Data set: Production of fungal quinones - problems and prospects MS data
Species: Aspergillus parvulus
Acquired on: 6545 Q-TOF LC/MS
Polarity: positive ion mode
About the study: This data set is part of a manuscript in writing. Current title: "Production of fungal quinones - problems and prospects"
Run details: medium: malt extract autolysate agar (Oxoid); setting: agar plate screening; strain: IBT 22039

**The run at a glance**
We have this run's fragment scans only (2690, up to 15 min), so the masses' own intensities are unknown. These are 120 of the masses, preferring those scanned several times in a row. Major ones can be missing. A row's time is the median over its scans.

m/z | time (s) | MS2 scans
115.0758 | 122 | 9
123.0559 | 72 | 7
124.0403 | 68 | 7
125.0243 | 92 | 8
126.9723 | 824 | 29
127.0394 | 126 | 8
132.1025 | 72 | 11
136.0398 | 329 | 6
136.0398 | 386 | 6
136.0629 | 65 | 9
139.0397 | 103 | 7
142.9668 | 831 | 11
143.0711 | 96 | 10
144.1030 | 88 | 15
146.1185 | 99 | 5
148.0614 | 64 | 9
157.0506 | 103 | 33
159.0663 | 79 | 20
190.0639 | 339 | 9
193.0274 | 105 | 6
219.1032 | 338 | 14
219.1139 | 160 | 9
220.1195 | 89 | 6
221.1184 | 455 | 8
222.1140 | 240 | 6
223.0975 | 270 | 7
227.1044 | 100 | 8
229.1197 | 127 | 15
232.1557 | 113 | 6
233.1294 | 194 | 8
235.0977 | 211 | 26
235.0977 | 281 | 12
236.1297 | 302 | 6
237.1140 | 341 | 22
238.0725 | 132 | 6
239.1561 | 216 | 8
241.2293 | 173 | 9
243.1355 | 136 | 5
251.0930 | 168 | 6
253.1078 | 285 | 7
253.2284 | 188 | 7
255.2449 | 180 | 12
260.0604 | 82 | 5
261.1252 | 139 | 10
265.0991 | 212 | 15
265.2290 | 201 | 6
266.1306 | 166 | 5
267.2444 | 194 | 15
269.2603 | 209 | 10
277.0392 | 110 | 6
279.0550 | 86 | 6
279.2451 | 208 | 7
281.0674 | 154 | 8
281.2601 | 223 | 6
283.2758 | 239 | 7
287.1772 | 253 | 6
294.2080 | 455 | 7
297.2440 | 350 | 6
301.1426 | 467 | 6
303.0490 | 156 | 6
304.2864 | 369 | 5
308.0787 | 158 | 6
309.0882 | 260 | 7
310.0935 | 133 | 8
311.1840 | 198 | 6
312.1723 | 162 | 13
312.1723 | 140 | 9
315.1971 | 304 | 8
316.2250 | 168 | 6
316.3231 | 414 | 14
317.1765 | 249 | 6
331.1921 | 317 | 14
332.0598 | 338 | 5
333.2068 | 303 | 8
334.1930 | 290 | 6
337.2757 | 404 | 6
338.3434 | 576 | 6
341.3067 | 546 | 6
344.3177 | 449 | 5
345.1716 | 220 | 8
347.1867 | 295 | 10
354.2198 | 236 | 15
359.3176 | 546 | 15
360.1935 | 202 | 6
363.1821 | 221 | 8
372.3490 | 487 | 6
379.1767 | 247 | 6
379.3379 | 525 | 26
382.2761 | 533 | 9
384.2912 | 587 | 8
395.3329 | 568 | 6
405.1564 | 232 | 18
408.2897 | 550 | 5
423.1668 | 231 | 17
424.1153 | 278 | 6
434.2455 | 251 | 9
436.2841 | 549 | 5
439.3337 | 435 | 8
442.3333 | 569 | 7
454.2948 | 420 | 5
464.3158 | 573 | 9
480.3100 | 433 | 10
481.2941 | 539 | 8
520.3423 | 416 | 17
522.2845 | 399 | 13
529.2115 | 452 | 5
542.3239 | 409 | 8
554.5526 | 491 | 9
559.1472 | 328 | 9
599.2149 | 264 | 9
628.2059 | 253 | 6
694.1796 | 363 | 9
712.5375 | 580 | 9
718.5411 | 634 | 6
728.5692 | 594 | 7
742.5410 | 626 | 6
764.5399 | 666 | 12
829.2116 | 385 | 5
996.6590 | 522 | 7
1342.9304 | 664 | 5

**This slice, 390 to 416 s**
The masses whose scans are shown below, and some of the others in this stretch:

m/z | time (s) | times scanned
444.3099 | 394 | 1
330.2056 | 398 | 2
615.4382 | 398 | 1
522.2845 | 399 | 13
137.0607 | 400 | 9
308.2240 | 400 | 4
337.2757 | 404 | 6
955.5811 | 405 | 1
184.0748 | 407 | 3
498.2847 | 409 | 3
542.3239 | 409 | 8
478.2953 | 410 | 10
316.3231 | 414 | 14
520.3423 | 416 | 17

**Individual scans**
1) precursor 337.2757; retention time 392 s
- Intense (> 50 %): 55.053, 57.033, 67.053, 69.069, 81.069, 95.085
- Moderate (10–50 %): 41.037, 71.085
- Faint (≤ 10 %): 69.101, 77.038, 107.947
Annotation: The ion is C21H37O3+. Confidence 1.00.

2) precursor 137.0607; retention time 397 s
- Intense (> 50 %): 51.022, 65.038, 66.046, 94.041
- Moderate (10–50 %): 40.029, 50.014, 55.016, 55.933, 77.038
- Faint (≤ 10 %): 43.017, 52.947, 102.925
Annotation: The ion is C8H9O2+. Confidence 1.00.

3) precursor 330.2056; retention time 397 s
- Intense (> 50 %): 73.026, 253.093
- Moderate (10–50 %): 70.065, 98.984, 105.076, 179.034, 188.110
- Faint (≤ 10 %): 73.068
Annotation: The ion is C18H29NNaO3+. This ion alone may not settle the call.

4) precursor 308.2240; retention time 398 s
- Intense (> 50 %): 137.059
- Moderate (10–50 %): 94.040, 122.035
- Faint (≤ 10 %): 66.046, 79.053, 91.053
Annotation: [M+H]+ of Dihydrocapsaicin (C18H29NO3); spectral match. COc1cc(CNC(=O)CCCCCCC(C)C)ccc1O The spectrum does not separate it from n-vanillyldecanamide (CCCCCCCCCC(=O)NCc1ccc(O)c(OC)c1).

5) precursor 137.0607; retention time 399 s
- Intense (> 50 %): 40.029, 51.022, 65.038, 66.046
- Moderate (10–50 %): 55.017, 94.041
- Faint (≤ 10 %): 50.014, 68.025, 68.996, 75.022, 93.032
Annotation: The ion is C8H9O2+. Confidence 1.00.

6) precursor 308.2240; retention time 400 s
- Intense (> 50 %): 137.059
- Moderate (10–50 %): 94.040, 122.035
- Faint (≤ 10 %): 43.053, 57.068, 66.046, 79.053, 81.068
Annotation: Dihydrocapsaicin, C18H29NO3, [M+H]+, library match (level 2). SMILES COc1cc(CNC(=O)CCCCCCC(C)C)ccc1O The spectrum does not separate it from n-vanillyldecanamide (CCCCCCCCCC(=O)NCc1ccc(O)c(OC)c1). Compound class: Benzenoids > Phenols.

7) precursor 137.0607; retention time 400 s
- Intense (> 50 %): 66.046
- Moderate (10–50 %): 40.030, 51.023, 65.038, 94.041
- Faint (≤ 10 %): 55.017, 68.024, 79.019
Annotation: The ion is C8H9O2+. Confidence 1.00.

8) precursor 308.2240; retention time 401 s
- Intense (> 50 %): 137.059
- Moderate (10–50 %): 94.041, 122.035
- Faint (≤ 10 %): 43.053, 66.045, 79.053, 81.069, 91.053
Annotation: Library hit: Dihydrocapsaicin; C18H29NO3; [M+H]+; COc1cc(CNC(=O)CCCCCCC(C)C)ccc1O. Ambiguous: n-vanillyldecanamide (CCCCCCCCCC(=O)NCc1ccc(O)c(OC)c1) fits too.

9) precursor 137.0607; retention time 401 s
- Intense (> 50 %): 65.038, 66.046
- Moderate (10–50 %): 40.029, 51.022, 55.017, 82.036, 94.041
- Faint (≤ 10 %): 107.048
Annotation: The ion is C8H9O2+. Confidence 1.00.

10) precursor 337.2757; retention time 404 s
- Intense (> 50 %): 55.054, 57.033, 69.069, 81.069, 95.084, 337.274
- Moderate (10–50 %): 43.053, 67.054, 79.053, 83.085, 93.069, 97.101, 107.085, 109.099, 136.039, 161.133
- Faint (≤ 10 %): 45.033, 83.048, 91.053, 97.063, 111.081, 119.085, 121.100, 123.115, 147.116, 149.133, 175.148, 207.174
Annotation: The ion is C21H37O3+. Possibly formed in the source. Confidence 1.00.

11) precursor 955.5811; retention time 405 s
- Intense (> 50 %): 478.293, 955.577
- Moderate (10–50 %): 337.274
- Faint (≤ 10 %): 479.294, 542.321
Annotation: A weak lead: LPE 18:2, C23H44NO7P, [2M+H]+. This ion alone may not settle the call. Confidence 0.58.

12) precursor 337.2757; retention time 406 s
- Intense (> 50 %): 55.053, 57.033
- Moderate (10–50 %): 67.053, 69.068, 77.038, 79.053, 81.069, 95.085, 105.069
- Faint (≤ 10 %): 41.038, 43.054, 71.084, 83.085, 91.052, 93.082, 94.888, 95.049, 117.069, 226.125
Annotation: The ion is C21H37O3+. Possibly formed in the source. Confidence 1.00.

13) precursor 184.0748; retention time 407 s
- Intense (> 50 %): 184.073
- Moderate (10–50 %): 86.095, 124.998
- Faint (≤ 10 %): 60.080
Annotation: The ion is C5H15NO4P+. Possibly formed in the source. Confidence 1.00.

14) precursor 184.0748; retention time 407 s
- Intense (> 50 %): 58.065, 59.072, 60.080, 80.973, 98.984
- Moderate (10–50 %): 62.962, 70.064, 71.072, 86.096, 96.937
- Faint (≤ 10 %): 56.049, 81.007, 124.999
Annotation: The ion is C5H15NO4P+. Confidence 1.00. Class: Organonitrogen compounds. Possibly formed in the source.

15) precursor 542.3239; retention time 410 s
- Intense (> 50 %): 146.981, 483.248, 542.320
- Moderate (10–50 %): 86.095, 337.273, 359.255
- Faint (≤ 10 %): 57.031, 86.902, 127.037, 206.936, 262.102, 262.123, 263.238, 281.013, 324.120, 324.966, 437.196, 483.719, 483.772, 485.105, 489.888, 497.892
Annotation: Likely formula C26H50NO7P ([M+Na]+, ion C26H50NNaO7P+). This scan alone may not settle the call. Confidence 0.90.

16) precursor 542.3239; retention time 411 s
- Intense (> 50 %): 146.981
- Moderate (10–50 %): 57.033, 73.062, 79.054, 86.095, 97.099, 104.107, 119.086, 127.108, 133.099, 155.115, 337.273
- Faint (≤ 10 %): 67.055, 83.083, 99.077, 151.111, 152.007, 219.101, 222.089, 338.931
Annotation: A weak lead: LPC 18:2, C26H50NO7P, [M+Na]+. Confidence 0.51.

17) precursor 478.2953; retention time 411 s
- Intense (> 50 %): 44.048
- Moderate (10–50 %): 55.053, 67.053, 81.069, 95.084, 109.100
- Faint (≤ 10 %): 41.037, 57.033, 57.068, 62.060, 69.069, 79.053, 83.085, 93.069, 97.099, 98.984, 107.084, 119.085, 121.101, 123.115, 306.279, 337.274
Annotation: Likely formula C23H44NO7P ([M+H]+, ion C23H45NO7P+). Confidence 0.98. Class: Glycerophospholipids.

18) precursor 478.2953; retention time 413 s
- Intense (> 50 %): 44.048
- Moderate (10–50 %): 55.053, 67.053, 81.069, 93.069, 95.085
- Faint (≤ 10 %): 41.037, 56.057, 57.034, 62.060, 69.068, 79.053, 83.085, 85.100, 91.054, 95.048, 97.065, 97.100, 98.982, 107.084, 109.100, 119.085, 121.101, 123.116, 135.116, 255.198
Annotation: Likely formula C23H44NO7P ([M+H]+, ion C23H45NO7P+). Confidence 0.97. Class: Glycerophospholipids.

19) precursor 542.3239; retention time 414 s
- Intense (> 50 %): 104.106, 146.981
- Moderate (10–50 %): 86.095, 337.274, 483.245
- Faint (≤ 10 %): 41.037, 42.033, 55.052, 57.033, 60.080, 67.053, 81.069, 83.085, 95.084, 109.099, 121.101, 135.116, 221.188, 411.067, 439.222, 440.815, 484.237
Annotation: Precursor loses C3H9N to 483.245. Likely formula C26H50NO7P ([M+Na]+, ion C26H50NNaO7P+). Confidence 0.94.

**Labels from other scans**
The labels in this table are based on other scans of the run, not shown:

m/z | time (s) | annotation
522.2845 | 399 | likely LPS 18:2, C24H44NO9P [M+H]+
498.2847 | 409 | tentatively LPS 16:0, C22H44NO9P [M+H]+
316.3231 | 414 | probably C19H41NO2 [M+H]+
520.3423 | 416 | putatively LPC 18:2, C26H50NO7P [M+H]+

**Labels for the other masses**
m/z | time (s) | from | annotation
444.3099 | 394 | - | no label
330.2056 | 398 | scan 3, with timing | probably [M+Na]+ of the molecule that gives 308.2240 (putatively Dihydrocapsaicin or an isomer)
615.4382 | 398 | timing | probably [2M+H]+ of the molecule that gives 308.2240 (putatively Dihydrocapsaicin or an isomer)
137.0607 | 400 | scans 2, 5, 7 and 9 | C8H9O2+
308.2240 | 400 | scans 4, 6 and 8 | putatively Dihydrocapsaicin or an isomer, C18H29NO3 [M+H]+
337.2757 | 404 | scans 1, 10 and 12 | C21H37O3+
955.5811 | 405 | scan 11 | tentatively LPE 18:2, C23H44NO7P [2M+H]+
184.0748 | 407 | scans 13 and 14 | C5H15NO4P+
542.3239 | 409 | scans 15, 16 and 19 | tentatively LPC 18:2, C26H50NO7P [M+Na]+
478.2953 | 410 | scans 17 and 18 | probably C23H44NO7P [M+H]+

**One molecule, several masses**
- At 400 s, 3 masses probably come from one molecule, putatively Dihydrocapsaicin or an isomer (C18H29NO3): 308.2240 [M+H]+, 330.2056 [M+Na]+ and 615.4382 [2M+H]+.